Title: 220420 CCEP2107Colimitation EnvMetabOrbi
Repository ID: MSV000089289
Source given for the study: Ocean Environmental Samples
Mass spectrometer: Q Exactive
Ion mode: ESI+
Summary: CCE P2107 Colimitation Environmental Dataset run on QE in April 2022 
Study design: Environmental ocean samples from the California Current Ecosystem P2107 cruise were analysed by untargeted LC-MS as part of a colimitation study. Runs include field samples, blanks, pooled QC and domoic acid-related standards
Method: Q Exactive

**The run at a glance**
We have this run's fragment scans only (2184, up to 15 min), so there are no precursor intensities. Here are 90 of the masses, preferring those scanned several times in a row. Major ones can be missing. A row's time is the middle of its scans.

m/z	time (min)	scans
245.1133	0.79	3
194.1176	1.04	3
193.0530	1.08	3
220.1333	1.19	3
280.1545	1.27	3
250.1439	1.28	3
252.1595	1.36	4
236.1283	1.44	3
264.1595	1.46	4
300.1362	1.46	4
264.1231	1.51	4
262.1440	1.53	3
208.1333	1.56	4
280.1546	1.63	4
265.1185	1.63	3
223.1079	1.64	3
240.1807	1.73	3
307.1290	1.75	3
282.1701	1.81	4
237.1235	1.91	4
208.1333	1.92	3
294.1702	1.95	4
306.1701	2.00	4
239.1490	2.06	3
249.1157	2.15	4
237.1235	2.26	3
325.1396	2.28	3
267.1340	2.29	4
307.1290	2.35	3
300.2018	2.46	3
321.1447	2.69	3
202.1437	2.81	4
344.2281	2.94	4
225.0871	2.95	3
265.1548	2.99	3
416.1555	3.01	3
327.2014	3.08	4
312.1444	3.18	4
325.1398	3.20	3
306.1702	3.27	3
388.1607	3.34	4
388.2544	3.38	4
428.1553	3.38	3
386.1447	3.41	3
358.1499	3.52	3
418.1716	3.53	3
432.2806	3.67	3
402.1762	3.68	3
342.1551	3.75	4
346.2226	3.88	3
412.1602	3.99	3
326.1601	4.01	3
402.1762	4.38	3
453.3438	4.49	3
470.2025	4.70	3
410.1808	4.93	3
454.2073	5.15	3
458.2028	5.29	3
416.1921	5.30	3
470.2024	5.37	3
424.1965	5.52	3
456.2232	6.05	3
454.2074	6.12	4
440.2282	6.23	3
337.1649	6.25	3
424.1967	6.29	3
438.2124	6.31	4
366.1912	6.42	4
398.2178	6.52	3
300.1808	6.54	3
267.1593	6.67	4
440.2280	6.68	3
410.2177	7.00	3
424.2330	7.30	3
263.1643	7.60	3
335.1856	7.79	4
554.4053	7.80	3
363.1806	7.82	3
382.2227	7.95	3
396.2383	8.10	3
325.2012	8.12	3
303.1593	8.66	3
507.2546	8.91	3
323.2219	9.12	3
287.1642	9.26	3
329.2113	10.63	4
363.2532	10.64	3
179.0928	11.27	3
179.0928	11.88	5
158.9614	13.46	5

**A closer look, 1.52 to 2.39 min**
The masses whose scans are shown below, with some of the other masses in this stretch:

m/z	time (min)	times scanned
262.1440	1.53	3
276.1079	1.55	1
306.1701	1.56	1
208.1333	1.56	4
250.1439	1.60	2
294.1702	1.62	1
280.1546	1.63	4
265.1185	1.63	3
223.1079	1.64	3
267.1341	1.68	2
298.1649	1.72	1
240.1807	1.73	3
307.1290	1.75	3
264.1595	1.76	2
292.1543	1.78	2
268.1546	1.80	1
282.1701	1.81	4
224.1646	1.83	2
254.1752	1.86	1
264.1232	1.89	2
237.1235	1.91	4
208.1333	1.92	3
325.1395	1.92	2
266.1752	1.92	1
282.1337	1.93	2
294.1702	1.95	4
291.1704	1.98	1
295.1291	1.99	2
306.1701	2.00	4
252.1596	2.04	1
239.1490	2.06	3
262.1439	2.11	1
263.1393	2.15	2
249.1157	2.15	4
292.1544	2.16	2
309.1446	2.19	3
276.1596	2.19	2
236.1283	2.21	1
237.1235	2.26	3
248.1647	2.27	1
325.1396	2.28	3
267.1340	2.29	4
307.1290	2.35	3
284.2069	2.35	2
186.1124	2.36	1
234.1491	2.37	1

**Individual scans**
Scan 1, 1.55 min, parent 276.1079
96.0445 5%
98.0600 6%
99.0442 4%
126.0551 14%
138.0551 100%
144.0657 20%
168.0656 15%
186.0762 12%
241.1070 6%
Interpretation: [M+H-H2O]+ of C11H19NO8, probably N-Acetylmuramic Acid, CC(=O)NC1C(O)OC(CO)C(O)C1OC(C)C(=O)O. Class: Organooxygen compounds.
Ranked candidates: N-Acetylmuramic Acid, CC(=O)NC1C(O)OC(CO)C(O)C1OC(C)C(=O)O as [M+H-H2O]+ (0.75); CC(O)=NC1C2OCC(O2)C(O)C1OC(C)C(=O)O as [M+H]+ (0.13); something else (0.12)
Annotated peaks: m/z 96.0445 C5H6NO+ loss of C6H12O6; m/z 98.0600 C5H8NO+ loss of C6H10O6; m/z 99.0442 C5H7O2+ loss of C6H11NO5; m/z 126.0551 C6H8NO2+ loss of C5H10O5; m/z 138.0551 C7H8NO2+ loss of C4H10O5; m/z 144.0657 C6H10NO3+ loss of C5H8O4; m/z 168.0656 C8H10NO3+ loss of C3H8O4; m/z 186.0762 C8H12NO4+ loss of C3H6O3

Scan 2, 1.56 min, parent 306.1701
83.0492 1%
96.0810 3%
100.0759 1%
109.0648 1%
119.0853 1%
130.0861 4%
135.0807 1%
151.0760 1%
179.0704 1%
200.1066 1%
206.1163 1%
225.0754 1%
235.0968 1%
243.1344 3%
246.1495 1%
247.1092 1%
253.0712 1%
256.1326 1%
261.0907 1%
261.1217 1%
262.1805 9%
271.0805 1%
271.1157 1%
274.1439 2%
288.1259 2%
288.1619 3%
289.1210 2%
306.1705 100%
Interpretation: Ion formula probably C17H24NO4+.
Annotated peaks: m/z 83.0492 C5H7O+; m/z 96.0810 C6H10N+; m/z 100.0759 C5H10NO+; m/z 109.0648 C7H9O+ loss of C10H15NO3; m/z 119.0853 C9H11+ loss of C8H13NO4; m/z 130.0861 C6H12NO2+ loss of C11H12O2; m/z 135.0807 C9H11O+ loss of C8H13NO3; m/z 151.0760 C9H11O2+ loss of C8H13NO2; m/z 179.0704 C10H11O3+ loss of C7H13NO; m/z 200.1066 C13H14NO+ loss of C4H10O3; m/z 235.0968 C13H15O4+ loss of C4H9N; m/z 246.1495 C15H20NO2+ loss of C2H4O2; m/z 256.1326 C16H18NO2+; m/z 262.1805 C16H24NO2+ loss of CO2; m/z 274.1439 C16H20NO3+ loss of CH4O; m/z 306.1705 precursor

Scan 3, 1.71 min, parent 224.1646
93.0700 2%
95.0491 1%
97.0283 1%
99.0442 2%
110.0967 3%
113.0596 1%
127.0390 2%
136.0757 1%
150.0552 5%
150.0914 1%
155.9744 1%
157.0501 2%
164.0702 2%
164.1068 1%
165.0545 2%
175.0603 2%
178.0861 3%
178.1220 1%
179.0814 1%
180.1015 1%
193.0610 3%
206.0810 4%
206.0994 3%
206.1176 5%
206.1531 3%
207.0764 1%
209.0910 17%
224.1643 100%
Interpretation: Ion formula probably C13H22NO2+. The call may need more than this one scan.

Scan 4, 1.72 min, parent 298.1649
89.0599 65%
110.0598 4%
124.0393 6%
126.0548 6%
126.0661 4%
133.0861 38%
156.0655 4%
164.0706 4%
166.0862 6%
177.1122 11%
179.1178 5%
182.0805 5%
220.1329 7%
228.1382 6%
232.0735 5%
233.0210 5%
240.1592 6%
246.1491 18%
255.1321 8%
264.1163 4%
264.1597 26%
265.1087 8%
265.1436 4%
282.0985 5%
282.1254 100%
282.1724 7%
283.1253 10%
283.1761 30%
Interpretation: Ion formula probably C15H24NO5+. Another ion of the same compound would help confirm this.

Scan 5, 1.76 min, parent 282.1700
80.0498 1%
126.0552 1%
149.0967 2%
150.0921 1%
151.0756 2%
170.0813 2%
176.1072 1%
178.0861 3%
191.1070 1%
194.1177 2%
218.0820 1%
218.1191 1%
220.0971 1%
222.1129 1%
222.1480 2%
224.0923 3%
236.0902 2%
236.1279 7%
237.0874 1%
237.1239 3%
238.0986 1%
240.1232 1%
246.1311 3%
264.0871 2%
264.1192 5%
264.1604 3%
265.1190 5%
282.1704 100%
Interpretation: Likely formula C15H23NO4 ([M+H]+, ion C15H24NO4+).
Annotated peaks: m/z 80.0498 C5H6N+; m/z 126.0552 C6H8NO2+ loss of C9H16O2; m/z 149.0967 C10H13O+ loss of C5H11NO3; m/z 150.0921 C9H12NO+ loss of C6H12O3; m/z 151.0756 C9H11O2+ loss of C6H13NO2; m/z 170.0813 C8H12NO3+ loss of C7H12O; m/z 176.1072 C11H14NO+ loss of C4H10O3; m/z 178.0861 C10H12NO2+ loss of C5H12O2; m/z 191.1070 C12H15O2+ loss of C3H9NO2; m/z 194.1177 C11H16NO2+ loss of C4H8O2; m/z 220.0971 C12H14NO3+; m/z 222.1129 C12H16NO3+ loss of C3H8O; m/z 224.0923 C11H14NO4+ loss of C4H10; m/z 236.1279 C13H18NO3+ loss of C2H6O; m/z 240.1232 C12H18NO4+ loss of C3H6; m/z 264.1604 C15H22NO3+ loss of H2O; m/z 282.1704 precursor

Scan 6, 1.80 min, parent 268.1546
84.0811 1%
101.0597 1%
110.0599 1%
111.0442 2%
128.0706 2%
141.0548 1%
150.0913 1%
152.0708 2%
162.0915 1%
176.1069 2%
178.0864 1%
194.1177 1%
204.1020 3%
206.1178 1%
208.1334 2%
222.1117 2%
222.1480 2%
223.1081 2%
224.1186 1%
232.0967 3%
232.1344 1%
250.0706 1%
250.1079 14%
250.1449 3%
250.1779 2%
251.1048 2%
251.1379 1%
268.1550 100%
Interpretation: Ion formula C14H22NO4+; adduct and structure open.

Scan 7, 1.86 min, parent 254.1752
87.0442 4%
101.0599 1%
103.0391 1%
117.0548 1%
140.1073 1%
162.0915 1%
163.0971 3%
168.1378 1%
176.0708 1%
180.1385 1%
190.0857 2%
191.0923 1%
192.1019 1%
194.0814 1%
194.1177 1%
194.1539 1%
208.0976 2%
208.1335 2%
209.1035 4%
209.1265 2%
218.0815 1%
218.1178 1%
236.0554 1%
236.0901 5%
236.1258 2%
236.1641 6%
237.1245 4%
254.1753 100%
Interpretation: Ion formula probably C14H24NO3+. This scan alone may not settle the call.

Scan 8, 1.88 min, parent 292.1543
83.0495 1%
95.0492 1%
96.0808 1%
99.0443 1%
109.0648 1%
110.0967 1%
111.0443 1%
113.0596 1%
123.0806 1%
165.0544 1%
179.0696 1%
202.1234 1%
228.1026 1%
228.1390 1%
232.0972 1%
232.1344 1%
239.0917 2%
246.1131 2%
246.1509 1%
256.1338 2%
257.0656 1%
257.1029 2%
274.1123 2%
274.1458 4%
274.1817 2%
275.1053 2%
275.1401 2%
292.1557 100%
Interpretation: Likely formula C16H21NO4 ([M+H]+, ion C16H22NO4+).
Annotated peaks: m/z 83.0495 C5H7O+; m/z 95.0492 C6H7O+ loss of C10H15NO3; m/z 96.0808 C6H10N+ loss of C10H12O4; m/z 99.0443 C5H7O2+ loss of C11H15NO2; m/z 109.0648 C7H9O+ loss of C9H13NO3; m/z 110.0967 C7H12N+ loss of C9H10O4; m/z 111.0443 C6H7O2+ loss of C10H15NO2; m/z 113.0596 C6H9O2+ loss of C10H13NO2; m/z 123.0806 C8H11O+ loss of C8H11NO3; m/z 165.0544 C9H9O3+ loss of C7H13NO; m/z 179.0696 C10H11O3+ loss of C6H11NO; m/z 202.1234 C13H16NO+ loss of C3H6O3; m/z 228.1026 C14H14NO2+; m/z 228.1390 C15H18NO+ loss of CH2O2 + H2O; m/z 232.0972 C13H14NO3+ loss of C3H8O; m/z 232.1344 C14H18NO2+ loss of C2H4O2; m/z 246.1131 C14H16NO3+ loss of C2H6O; m/z 256.1338 C16H18NO2+ loss of 2 H2O; m/z 292.1557 precursor

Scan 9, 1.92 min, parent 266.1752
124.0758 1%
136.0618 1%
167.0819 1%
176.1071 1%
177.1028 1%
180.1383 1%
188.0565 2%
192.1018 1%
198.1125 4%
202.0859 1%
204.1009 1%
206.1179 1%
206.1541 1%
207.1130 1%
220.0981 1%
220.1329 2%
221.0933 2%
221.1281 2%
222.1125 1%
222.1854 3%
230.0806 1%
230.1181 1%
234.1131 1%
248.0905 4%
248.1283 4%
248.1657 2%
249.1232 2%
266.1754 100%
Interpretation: Ion formula C15H24NO3+; adduct and structure open. This scan alone may not settle the call.

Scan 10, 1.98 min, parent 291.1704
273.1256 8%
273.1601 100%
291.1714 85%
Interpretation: [M+H]+ of C16H22N2O3; a weak lead is Procaterol, CCC(NC(C)C)C(O)c1ccc(O)c2nc(O)ccc12 or something close to it.
Ranked candidates for C16H22N2O3 [M+H]+: Procaterol, CCC(NC(C)C)C(O)c1ccc(O)c2nc(O)ccc12 (0.39); CC1CC23NC4CCN2C(=O)CCC32C(CC(=O)C42)C1O (in silico) (0.03); something else (0.58)
Annotated peaks: m/z 273.1601 C16H21N2O2+ loss of H2O; m/z 291.1714 precursor

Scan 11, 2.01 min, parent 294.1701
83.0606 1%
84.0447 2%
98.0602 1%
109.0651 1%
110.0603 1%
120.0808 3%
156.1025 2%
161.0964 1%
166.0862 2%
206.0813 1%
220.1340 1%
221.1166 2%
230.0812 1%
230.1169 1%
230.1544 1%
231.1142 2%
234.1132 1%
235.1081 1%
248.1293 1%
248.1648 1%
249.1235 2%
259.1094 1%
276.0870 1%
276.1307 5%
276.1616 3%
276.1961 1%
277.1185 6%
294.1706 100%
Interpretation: Ion formula probably C16H24NO4+.
Annotated peaks: m/z 84.0447 C4H6NO+; m/z 98.0602 C5H8NO+ loss of C11H16O3; m/z 109.0651 C7H9O+ loss of C9H15NO3; m/z 110.0603 C6H8NO+ loss of C10H16O3; m/z 120.0808 C8H10N+ loss of C8H14O4; m/z 156.1025 C8H14NO2+ loss of C8H10O2; m/z 161.0964 C11H13O+ loss of C5H11NO3; m/z 166.0862 C9H12NO2+ loss of C7H12O2; m/z 206.0813 C11H12NO3+ loss of C5H12O; m/z 220.1340 C13H18NO2+ loss of C3H6O2; m/z 221.1166 C13H17O3+ loss of C3H7NO; m/z 230.1169 C14H16NO2+; m/z 230.1544 C15H20NO+ loss of CH2O2 + H2O; m/z 234.1132 C13H16NO3+ loss of C3H8O; m/z 248.1293 C14H18NO3+ loss of C2H6O; m/z 248.1648 C15H22NO2+ loss of CH2O2; m/z 294.1706 precursor

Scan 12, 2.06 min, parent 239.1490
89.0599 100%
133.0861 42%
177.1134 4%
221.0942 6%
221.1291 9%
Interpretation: [M+H]+ of C10H22O6, probably pentaethylene glycol, OCCOCCOCCOCCOCCO. Class: Organooxygen compounds.
Ranked candidates for C10H22O6 [M+H]+: pentaethylene glycol, OCCOCCOCCOCCOCCO (0.78); something else (0.22)
Annotated peaks: m/z 89.0599 C4H9O2+ from *CCOCCO

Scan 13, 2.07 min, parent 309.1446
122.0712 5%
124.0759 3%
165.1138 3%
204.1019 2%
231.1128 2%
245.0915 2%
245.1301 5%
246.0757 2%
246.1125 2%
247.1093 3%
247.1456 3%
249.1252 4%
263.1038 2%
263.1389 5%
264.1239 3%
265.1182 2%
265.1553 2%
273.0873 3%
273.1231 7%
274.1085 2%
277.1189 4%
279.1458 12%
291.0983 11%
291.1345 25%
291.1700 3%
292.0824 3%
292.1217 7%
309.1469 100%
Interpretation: Precursor loses H2O to 291.1345, CH4O to 277.1189, 2 H2O to 273.1231, CH2O2 to 263.1389. Low-mass fragments fit 165.1138 C8H13N4+, 124.0759 C7H10NO+, 122.0712 C6H8N3+.

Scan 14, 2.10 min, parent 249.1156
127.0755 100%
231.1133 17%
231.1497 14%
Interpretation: Formula candidates: C11H21O4S+, score 0.12. Low-mass fragments fit 127.0755 C7H11O2+.

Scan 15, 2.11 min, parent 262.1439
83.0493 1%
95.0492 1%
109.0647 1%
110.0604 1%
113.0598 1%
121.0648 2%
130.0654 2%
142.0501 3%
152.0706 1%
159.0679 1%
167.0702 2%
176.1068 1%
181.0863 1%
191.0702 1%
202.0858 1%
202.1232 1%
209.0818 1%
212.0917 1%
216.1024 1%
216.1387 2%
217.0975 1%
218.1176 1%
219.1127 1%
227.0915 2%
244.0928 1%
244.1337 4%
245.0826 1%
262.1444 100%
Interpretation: Ion formula probably C15H20NO3+.
Annotated peaks: m/z 83.0493 C5H7O+ loss of C10H13NO2; m/z 95.0492 C6H7O+ loss of C9H13NO2; m/z 109.0647 C7H9O+ loss of C8H11NO2; m/z 110.0604 C6H8NO+ loss of C9H12O2; m/z 113.0598 C6H9O2+ loss of C9H11NO; m/z 121.0648 C8H9O+ loss of C7H11NO2; m/z 130.0654 C9H8N+ loss of C6H12O3; m/z 142.0501 C6H8NO3+ loss of C9H12; m/z 152.0706 C8H10NO2+ loss of C7H10O; m/z 159.0679 C10H9NO+•; m/z 167.0702 C9H11O3+ loss of C6H9N; m/z 176.1068 C11H14NO+ loss of C4H6O2; m/z 181.0863 C10H13O3+ loss of C5H7N; m/z 191.0702 C11H11O3+ loss of C4H9N; m/z 202.0858 C12H12NO2+ loss of C3H8O; m/z 202.1232 C13H16NO+ loss of C2H4O2; m/z 216.1024 C13H14NO2+ loss of C2H6O; m/z 216.1387 C14H18NO+ loss of CH2O2; m/z 218.1176 C13H16NO2+ loss of C2H4O; m/z 244.1337 C15H18NO2+ loss of H2O; m/z 262.1444 precursor

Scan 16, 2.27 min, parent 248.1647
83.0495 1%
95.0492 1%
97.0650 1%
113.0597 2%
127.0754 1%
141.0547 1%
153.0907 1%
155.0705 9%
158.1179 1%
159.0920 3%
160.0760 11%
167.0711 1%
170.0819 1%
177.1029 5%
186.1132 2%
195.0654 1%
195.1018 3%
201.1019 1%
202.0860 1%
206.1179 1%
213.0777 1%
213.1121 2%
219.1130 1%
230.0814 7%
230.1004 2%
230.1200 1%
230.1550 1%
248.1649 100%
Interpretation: Ion formula probably C15H22NO2+.

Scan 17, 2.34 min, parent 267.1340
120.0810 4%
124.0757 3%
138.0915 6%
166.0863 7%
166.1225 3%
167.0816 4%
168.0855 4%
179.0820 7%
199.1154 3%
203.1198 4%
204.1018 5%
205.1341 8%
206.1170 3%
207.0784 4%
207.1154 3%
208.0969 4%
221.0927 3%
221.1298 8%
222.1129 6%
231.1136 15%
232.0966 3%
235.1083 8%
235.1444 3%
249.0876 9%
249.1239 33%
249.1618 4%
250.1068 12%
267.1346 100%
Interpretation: Ion formula C13H19N2O4+; adduct and structure open.
Annotated peaks: m/z 120.0810 C8H10N+ loss of C5H9NO4; m/z 124.0757 C7H10NO+ loss of C6H9NO3; m/z 138.0915 C8H12NO+ loss of C5H7NO3; m/z 166.0863 C9H12NO2+ loss of C4H7NO2; m/z 166.1225 C10H16NO+ loss of C3H3NO3; m/z 167.0816 C8H11N2O2+ loss of C5H8O2; m/z 179.0820 C9H11N2O2+ loss of C4H8O2; m/z 204.1018 C12H14NO2+ loss of CH5NO2; m/z 205.1341 C12H17N2O+ loss of CH2O3; m/z 206.1170 C12H16NO2+ loss of CH3NO2; m/z 208.0969 C11H14NO3+ loss of C2H5NO; m/z 221.0927 C11H13N2O3+ loss of C2H6O; m/z 222.1129 C12H16NO3+ loss of CH3NO; m/z 231.1136 C13H15N2O2+ loss of 2 H2O; m/z 232.0966 C13H14NO3+ loss of H2O + NH3; m/z 235.1083 C12H15N2O3+ loss of CH4O; m/z 249.1239 C13H17N2O3+ loss of H2O; m/z 250.1068 C13H16NO4+ loss of NH3; m/z 267.1346 precursor

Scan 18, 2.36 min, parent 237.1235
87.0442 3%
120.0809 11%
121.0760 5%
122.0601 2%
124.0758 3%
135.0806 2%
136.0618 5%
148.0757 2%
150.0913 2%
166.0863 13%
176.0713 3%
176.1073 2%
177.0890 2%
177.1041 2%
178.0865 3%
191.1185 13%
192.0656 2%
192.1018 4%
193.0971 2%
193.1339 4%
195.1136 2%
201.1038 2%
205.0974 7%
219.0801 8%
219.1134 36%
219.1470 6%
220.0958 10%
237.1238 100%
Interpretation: Ion formula C12H17N2O3+; adduct and structure open.
Annotated peaks: m/z 87.0442 C4H7O2+ loss of C8H10N2O; m/z 120.0809 C8H10N+ loss of C4H7NO3; m/z 121.0760 C7H9N2+ loss of C5H8O3; m/z 122.0601 C7H8NO+ loss of C5H9NO2; m/z 124.0758 C7H10NO+ loss of C5H7NO2; m/z 135.0806 C9H11O+ loss of C3H6N2O2; m/z 148.0757 C9H10NO+ loss of C3H7NO2; m/z 150.0913 C9H12NO+ loss of C3H5NO2; m/z 166.0863 C9H12NO2+ loss of C3H5NO; m/z 176.0713 C10H10NO2+ loss of C2H7NO; m/z 176.1073 C11H14NO+ loss of CH3NO2; m/z 178.0865 C10H12NO2+ loss of C2H5NO; m/z 191.1185 C11H15N2O+ loss of CH2O2; m/z 192.0656 C10H10NO3+ loss of C2H7N; m/z 192.1018 C11H14NO2+ loss of CH3NO; m/z 193.0971 C10H13N2O2+ loss of C2H4O; m/z 193.1339 C11H17N2O+ loss of CO2; m/z 195.1136 C10H15N2O2+ loss of C2H2O; m/z 205.0974 C11H13N2O2+ loss of CH4O; m/z 219.1134 C12H15N2O2+ loss of H2O; m/z 237.1238 precursor

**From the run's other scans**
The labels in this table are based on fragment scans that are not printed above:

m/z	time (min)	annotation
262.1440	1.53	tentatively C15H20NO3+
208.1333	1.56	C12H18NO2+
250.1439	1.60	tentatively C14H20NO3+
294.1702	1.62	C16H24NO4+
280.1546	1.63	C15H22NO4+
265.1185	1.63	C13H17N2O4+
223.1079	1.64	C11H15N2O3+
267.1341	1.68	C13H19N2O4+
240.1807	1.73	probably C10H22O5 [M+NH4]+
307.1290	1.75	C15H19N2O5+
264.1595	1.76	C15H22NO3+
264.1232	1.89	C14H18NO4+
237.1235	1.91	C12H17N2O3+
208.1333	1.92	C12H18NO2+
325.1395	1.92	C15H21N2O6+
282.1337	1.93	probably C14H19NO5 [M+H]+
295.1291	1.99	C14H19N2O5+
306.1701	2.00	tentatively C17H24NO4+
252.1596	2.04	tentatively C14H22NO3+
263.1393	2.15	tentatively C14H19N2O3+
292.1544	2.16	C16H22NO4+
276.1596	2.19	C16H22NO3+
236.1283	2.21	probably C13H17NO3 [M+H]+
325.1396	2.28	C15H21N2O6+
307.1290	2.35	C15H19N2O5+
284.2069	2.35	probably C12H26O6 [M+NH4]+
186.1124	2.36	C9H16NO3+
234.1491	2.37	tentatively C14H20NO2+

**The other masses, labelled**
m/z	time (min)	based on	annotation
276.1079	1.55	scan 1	likely N-Acetylmuramic Acid, C11H19NO8 [M+H-H2O]+
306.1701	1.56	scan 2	tentatively C17H24NO4+
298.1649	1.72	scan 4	tentatively C15H24NO5+
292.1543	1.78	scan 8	probably C16H21NO4 [M+H]+
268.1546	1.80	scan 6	probably C14H22NO4+
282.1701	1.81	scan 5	probably C15H23NO4 [M+H]+
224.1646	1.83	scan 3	tentatively C13H22NO2+
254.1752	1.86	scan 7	tentatively C14H24NO3+
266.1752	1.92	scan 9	probably C15H24NO3+
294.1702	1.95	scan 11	tentatively C16H24NO4+
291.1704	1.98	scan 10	tentatively Procaterol or an isomer, C16H22N2O3 [M+H]+
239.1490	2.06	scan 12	likely pentaethylene glycol, C10H22O6 [M+H]+, usually a lab contaminant
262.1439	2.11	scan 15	tentatively C15H20NO3+
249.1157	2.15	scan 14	not assigned
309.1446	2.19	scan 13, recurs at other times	not assigned (perhaps background, or a peak's tail)
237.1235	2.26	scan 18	C12H17N2O3+
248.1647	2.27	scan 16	tentatively C15H22NO2+
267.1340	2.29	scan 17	C13H19N2O4+